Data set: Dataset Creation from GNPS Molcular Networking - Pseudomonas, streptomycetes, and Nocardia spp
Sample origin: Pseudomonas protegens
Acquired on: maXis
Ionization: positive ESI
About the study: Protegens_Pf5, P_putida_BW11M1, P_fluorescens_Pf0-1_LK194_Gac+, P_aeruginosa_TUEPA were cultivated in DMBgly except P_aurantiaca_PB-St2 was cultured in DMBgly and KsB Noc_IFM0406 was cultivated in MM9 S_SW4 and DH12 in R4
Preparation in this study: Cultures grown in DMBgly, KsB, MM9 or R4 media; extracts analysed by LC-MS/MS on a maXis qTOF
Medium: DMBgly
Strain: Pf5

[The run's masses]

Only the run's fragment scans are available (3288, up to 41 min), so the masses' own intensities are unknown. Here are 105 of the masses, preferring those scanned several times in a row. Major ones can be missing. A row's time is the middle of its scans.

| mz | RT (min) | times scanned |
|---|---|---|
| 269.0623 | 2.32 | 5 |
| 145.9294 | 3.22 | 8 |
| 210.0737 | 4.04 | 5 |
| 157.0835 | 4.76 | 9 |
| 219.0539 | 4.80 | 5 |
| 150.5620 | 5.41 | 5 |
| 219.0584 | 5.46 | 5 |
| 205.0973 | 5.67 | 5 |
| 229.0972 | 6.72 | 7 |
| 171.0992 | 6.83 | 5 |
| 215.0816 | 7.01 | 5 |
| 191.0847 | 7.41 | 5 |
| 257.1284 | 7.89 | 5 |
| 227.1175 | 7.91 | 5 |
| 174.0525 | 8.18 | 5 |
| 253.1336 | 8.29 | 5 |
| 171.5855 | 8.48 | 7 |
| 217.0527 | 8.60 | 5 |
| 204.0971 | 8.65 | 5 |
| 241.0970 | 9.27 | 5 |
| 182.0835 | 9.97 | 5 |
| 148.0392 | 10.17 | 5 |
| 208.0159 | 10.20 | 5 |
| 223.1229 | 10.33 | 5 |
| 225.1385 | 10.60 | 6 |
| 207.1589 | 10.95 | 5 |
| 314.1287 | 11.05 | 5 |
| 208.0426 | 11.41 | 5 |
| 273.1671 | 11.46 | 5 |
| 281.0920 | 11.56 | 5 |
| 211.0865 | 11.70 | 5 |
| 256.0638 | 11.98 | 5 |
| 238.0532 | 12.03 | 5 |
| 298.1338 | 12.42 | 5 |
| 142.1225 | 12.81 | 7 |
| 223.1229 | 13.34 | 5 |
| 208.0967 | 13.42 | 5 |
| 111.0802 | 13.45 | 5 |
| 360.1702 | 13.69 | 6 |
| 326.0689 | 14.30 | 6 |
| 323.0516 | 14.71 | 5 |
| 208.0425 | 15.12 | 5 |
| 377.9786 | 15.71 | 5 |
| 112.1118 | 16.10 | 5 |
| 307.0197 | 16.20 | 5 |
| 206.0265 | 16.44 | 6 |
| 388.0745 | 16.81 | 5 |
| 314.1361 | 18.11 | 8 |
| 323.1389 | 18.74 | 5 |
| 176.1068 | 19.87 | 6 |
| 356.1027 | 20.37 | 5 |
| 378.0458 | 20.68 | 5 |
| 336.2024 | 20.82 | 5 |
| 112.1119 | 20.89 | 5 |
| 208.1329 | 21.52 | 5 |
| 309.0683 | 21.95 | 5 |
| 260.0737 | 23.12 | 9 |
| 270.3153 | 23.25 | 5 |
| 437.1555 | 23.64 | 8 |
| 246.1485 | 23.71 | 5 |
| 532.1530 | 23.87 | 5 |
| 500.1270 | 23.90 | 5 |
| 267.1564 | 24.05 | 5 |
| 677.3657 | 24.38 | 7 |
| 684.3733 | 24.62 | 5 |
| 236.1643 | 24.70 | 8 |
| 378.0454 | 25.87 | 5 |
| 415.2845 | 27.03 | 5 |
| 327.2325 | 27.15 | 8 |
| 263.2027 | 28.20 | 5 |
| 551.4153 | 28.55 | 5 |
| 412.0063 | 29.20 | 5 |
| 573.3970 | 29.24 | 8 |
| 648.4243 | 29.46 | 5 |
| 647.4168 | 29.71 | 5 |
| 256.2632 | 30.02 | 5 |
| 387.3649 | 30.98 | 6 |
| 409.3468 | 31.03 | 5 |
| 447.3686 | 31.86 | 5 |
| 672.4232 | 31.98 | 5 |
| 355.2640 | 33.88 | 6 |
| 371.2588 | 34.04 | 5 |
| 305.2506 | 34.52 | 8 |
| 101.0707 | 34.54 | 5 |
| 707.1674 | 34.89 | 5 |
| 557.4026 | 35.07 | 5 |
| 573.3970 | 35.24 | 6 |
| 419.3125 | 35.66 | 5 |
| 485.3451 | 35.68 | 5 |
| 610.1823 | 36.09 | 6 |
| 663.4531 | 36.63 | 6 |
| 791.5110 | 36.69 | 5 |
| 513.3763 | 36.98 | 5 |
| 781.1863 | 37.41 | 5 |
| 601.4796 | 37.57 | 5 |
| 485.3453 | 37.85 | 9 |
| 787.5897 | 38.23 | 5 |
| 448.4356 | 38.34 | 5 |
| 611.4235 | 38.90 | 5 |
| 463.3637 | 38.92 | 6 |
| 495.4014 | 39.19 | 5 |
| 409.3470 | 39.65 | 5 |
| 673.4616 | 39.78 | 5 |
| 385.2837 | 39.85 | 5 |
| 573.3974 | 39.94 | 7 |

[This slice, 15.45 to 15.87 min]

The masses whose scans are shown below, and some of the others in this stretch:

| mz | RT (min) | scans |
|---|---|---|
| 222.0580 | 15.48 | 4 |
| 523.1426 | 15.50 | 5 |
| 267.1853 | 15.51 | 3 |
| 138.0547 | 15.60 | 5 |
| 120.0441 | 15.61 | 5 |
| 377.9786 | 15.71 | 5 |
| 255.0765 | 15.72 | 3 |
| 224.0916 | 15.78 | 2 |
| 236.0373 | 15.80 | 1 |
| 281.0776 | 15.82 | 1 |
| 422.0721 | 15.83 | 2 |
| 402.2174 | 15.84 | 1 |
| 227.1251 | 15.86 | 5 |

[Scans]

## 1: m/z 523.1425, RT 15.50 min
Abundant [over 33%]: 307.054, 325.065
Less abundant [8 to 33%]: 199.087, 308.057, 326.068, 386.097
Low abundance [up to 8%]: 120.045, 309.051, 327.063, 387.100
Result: Ranked ion formulas (unconfirmed): C18H28N4O12P+ 0.13.

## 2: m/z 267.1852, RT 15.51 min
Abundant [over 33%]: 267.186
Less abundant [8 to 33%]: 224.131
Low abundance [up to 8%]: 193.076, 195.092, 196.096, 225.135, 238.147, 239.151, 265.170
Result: C18H23N2+; most likely C18H22N2 as [M+H]+. No structure assigned. Confidence 0.96.
Structure candidates for C18H22N2 [M+H]+, most likely first: 5,10-dipropylphenazine, CCCN1c2ccccc2N(CCC)c2ccccc21: 34% | CCCN(CCC)c1ccc2[nH]c3ccccc3c2c1 (in silico): 3% | something else: 63%
Peak formulas, by exact mass: 195.092 C13H11N2+ | 224.131 C15H16N2+• | 238.147 C16H18N2+• | 267.186 precursor

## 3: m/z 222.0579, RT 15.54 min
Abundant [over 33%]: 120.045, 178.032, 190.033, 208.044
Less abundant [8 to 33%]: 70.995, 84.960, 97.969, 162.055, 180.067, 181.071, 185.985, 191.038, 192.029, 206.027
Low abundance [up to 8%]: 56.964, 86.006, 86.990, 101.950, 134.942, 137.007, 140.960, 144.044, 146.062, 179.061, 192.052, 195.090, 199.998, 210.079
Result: The ion is C11H12NO2S+. Confidence 0.97.
Peak formulas, by exact mass: 70.995 C3H3S+ | 86.006 C3H4NS+ | 86.990 C3H3OS+ | 97.969 C3NOS+ | 120.045 C7H6NO+ | 144.044 C9H6NO+ | 162.055 C9H8NO2+ | 178.032 C9H8NOS+ | 190.033 C10H8NOS+ | 206.027 C10H8NO2S+ | 208.044 C10H10NO2S+

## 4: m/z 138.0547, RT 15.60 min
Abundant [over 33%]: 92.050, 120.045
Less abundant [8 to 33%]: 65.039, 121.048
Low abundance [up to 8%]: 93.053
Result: The ion is C7H8NO2+. Confidence 1.00.
Peak formulas, by exact mass: 65.039 C5H5+ | 92.050 C6H6N+ | 120.045 C7H6NO+

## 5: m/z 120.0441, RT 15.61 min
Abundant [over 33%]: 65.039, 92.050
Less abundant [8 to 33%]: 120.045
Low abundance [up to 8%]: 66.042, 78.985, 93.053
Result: The ion is C7H6NO+. Confidence 1.00.
Peak formulas, by exact mass: 65.039 C5H5+ | 92.050 C6H6N+ | 120.045 precursor

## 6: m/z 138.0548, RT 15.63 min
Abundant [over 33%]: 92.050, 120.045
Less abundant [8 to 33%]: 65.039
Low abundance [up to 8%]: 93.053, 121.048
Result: The ion is C7H8NO2+. Confidence 1.00.
Peak formulas, by exact mass: 65.039 C5H5+ | 92.050 C6H6N+ | 120.045 C7H6NO+

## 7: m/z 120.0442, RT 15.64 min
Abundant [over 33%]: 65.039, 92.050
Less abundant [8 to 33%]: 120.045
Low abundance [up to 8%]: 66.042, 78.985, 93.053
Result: The ion is C7H6NO+. Confidence 1.00.
Peak formulas, by exact mass: 65.039 C5H5+ | 92.050 C6H6N+ | 120.045 precursor

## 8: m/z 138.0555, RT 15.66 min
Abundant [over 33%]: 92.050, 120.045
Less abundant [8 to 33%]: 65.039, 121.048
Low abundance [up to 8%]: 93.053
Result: The ion is C7H8NO2+. Confidence 1.00. Likely class: Benzene and substituted derivatives.
Peak formulas, by exact mass: 65.039 C5H5+ | 92.050 C6H6N+ | 120.045 C7H6NO+

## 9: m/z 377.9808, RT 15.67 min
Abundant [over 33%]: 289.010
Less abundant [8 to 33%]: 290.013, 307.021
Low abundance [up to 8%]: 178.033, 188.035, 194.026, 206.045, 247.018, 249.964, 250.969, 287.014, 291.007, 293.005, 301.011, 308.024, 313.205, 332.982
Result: Likely iron adduct ion: FeC12H15O8Cl+. Confidence 0.82.

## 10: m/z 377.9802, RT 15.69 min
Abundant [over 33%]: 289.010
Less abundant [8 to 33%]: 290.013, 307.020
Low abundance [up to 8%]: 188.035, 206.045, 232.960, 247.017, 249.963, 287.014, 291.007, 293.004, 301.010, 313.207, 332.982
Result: Likely iron adduct ion: FeC12H15O8Cl+. Confidence 0.82.

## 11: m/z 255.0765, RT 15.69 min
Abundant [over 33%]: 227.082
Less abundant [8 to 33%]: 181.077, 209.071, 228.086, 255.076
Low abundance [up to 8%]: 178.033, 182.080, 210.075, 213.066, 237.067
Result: C14H11N2O3+; most likely C14H10N2O3 as [M+H]+. No structure assigned. Confidence 0.98.
Structure candidates for C14H10N2O3 [M+H]+, most likely first: 9H-Pyrido(3,4-b)indole-3-carboxylic acid, 1-acetyl-, CC(=O)c1nc(C(=O)O)cc2c1[nH]c1ccccc12: 15% | O=C(O)c1cc2c([nH]c3ccccc32)c(C=CO)n1 (in silico): 10% | something else: 75%
Peak formulas, by exact mass: 181.077 C12H9N2+ | 209.071 C13H9N2O+ | 213.066 C12H9N2O2+ | 227.082 C13H11N2O2+ | 255.076 precursor

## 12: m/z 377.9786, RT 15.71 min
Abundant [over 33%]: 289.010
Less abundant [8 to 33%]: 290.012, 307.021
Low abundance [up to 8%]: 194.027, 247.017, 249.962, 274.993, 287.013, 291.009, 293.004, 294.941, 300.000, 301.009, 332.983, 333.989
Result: Likely iron adduct ion: FeC12H15O8Cl+. Confidence 0.82.

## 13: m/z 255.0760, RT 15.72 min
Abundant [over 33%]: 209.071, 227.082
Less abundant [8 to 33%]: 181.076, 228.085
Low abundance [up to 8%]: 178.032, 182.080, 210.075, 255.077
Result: C14H11N2O3+; most likely C14H10N2O3 as [M+H]+. No structure assigned. Confidence 0.97.
Structure candidates for C14H10N2O3 [M+H]+, most likely first: 9H-Pyrido(3,4-b)indole-3-carboxylic acid, 1-acetyl-, CC(=O)c1nc(C(=O)O)cc2c1[nH]c1ccccc12: 15% | O=C(O)c1cc2c([nH]c3ccccc32)c(C=CO)n1 (in silico): 10% | something else: 75%
Peak formulas, by exact mass: 181.076 C12H9N2+ | 209.071 C13H9N2O+ | 227.082 C13H11N2O2+ | 255.077 precursor

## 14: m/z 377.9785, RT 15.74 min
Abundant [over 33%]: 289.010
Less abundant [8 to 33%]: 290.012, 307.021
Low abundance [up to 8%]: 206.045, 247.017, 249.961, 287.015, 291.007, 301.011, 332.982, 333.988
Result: Likely iron adduct ion: FeC12H15O8Cl+. Confidence 0.82.

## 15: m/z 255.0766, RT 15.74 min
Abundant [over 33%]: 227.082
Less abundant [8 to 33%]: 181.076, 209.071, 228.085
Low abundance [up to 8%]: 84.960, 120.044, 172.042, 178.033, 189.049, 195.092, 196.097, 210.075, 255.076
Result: C14H11N2O3+; most likely C14H10N2O3 as [M+H]+. No structure assigned. Confidence 0.95.
Structure candidates for C14H10N2O3 [M+H]+, most likely first: 9H-Pyrido(3,4-b)indole-3-carboxylic acid, 1-acetyl-, CC(=O)c1nc(C(=O)O)cc2c1[nH]c1ccccc12: 15% | O=C(O)c1cc2c([nH]c3ccccc32)c(C=CO)n1 (in silico): 10% | something else: 75%
Peak formulas, by exact mass: 120.044 C7H6NO+ | 181.076 C12H9N2+ | 209.071 C13H9N2O+ | 227.082 C13H11N2O2+ | 255.076 precursor

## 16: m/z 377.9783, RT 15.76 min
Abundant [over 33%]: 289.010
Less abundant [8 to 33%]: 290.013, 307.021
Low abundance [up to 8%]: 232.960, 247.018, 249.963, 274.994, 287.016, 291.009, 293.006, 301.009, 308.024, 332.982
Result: Likely iron adduct ion: FeC12H15O8Cl+. Confidence 0.82.

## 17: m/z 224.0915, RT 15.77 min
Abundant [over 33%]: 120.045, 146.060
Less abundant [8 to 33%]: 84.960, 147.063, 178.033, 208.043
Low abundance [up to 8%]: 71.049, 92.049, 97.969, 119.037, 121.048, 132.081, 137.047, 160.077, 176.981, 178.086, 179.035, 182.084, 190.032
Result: C11H14NO4+; most likely C11H13NO4 as [M+H]+. No structure assigned. Confidence 0.99.
Peak formulas, by exact mass: 71.049 C4H7O+ | 120.045 C7H6NO+ | 146.060 C9H8NO+ | 178.086 C10H12NO2+

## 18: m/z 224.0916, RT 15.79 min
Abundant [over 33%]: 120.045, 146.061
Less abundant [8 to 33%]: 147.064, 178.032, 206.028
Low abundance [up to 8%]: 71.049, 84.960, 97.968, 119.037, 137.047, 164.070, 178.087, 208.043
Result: C11H14NO4+; most likely C11H13NO4 as [M+H]+. No structure assigned. Confidence 0.99.
Peak formulas, by exact mass: 120.045 C7H6NO+ | 146.061 C9H8NO+ | 178.087 C10H12NO2+

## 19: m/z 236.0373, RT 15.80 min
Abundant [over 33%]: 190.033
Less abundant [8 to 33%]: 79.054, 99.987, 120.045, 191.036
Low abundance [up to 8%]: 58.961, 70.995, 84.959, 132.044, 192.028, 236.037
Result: C11H10NO3S+; most likely C11H9NO3S as [M+H]+. No structure assigned. Confidence 0.88.
Peak formulas, by exact mass: 79.054 C6H7+ | 120.045 C7H6NO+ | 132.044 C8H6NO+ | 190.033 C10H8NOS+ | 236.037 precursor

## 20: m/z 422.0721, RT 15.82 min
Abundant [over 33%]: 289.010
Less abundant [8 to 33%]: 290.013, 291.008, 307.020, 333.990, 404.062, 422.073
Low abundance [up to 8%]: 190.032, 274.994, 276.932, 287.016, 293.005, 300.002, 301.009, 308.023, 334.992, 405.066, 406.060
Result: Ranked ion formulas (unconfirmed): C22H17ClN3O2S+ 0.09. Precursor loses H2O to 404.062.

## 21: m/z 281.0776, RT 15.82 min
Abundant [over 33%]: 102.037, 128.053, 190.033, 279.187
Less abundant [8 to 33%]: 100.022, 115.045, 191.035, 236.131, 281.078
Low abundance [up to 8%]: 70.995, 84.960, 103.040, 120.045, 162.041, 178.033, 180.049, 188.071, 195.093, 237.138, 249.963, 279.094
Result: C13H17N2OS2+; most likely C13H16N2OS2 as [M+H]+. No structure assigned. Confidence 0.86.
Structure candidates for C13H16N2OS2 [M+H]+, most likely first: CN1CCSC1C1CSC(c2ccccc2O)=N1: 37% | CC1CSC(C2CSC(c3ccccc3O)=N2)N1 (in silico): 3% | something else: 60%
Peak formulas, by exact mass: 100.022 C4H6NS+ | 102.037 C4H8NS+ | 120.045 C7H6NO+ | 128.053 C6H10NS+ | 162.041 C6H12NS2+ | 178.033 C9H8NOS+ | 180.049 C9H10NOS+ | 190.033 C10H8NOS+ | 281.078 precursor

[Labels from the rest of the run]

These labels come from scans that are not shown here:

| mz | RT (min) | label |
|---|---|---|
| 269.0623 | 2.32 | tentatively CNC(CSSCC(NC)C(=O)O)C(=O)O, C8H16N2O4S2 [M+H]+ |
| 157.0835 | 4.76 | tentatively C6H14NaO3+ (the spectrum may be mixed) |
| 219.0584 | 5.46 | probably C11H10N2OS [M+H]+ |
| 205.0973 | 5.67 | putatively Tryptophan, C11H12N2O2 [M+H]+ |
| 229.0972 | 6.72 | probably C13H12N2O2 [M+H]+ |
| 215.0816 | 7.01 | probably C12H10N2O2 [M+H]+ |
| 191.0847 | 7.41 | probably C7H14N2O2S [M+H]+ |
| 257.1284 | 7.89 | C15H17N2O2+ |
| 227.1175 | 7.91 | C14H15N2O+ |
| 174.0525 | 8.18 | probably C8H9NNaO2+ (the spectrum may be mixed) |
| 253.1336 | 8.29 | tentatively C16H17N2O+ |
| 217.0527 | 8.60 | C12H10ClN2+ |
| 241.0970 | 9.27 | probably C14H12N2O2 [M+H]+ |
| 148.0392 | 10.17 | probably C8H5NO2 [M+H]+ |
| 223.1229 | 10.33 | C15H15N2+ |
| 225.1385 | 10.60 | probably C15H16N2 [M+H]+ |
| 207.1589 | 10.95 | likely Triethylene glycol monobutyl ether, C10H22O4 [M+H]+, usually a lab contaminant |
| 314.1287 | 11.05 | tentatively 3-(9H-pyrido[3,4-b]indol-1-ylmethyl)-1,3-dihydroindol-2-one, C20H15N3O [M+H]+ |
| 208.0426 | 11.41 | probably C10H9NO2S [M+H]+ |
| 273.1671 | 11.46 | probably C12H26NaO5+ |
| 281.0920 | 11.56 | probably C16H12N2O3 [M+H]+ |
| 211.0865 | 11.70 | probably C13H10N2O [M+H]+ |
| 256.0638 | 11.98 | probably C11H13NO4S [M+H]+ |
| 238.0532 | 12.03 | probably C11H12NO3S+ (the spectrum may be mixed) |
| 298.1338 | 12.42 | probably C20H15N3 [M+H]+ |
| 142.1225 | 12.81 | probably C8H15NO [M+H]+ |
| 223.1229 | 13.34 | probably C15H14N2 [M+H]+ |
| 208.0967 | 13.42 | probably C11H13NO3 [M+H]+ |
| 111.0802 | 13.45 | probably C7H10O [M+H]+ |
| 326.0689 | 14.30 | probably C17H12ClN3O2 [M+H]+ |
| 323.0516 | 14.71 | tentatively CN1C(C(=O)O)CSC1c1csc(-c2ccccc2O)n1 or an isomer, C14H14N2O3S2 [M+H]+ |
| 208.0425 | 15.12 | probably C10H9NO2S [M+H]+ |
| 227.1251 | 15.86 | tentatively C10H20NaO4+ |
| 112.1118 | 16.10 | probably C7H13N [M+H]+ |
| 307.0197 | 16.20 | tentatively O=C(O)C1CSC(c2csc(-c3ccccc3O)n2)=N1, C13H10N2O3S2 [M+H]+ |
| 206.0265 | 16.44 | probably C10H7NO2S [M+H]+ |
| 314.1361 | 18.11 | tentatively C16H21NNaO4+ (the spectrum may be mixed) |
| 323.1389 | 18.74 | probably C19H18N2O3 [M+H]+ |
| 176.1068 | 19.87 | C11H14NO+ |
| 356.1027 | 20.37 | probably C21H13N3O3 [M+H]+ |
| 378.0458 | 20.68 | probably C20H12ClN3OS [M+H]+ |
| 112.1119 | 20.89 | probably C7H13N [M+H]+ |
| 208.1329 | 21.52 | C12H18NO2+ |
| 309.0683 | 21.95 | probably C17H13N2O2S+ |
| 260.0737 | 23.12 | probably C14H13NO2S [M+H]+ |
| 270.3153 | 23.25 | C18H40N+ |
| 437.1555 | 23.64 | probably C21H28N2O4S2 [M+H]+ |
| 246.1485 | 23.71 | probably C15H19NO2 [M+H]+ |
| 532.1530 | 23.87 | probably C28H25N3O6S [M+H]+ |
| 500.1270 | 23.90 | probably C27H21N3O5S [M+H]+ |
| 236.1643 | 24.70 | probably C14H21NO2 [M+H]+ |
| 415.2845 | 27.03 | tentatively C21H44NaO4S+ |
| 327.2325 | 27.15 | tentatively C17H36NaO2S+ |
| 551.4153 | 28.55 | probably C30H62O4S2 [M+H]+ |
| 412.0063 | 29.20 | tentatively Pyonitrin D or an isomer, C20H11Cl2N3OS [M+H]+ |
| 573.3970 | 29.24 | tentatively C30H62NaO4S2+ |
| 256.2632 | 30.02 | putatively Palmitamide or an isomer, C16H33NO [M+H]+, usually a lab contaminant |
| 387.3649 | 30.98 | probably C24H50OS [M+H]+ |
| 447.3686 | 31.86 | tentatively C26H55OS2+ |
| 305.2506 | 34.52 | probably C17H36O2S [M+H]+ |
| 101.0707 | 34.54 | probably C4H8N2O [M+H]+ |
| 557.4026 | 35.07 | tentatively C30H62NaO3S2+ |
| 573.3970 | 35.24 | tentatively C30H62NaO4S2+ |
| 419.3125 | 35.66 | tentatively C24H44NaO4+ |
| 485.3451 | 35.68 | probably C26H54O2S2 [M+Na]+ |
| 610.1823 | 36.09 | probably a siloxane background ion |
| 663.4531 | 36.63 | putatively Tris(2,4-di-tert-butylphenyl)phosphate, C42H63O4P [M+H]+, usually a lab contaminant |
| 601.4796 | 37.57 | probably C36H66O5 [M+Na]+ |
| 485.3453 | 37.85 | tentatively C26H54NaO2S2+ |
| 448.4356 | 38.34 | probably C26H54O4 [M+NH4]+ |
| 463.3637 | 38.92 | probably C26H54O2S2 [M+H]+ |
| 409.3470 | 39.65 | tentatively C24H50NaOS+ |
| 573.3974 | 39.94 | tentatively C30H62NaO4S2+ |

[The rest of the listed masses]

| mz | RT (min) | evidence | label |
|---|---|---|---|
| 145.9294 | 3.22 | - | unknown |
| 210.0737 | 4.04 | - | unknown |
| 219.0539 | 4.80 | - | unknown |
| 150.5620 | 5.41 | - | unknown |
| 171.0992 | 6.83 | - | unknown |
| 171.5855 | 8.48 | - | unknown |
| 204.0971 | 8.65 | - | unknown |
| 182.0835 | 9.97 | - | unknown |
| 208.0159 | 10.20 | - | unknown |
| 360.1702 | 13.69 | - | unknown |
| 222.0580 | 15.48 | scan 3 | C11H12NO2S+ |
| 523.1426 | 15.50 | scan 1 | unknown |
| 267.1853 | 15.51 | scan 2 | probably C18H22N2 [M+H]+ |
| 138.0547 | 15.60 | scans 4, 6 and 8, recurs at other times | C7H8NO2+ (perhaps background, or a peak's tail) |
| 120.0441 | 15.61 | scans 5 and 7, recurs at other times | C7H6NO+ (perhaps background, or a peak's tail) |
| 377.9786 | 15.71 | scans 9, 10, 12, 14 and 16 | probably an iron adduct ion |
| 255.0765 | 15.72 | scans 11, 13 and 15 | probably C14H10N2O3 [M+H]+ |
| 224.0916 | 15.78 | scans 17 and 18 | probably C11H13NO4 [M+H]+ |
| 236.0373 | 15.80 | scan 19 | probably C11H9NO3S [M+H]+ |
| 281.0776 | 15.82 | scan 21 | probably C13H16N2OS2 [M+H]+ |
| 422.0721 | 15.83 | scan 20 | unknown |
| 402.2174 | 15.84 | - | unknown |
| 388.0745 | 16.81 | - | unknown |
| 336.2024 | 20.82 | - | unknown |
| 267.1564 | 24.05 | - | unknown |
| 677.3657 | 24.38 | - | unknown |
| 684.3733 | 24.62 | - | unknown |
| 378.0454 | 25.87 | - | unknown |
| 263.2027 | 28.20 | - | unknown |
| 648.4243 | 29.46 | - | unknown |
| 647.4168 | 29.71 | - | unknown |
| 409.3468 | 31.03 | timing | probably [M+Na]+ of the molecule that gives 387.3649 (C24H50OS) |
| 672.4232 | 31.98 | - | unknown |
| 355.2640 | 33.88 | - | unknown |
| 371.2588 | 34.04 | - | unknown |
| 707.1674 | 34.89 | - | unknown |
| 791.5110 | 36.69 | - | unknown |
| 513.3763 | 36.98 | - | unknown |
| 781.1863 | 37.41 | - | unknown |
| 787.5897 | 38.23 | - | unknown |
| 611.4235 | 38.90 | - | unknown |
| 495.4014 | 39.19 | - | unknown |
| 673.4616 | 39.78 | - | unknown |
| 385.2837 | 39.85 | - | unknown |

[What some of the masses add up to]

- At 30.98 min, 2 masses probably come from one molecule, C24H50OS: 387.3649 [M+H]+ and 409.3468 [M+Na]+.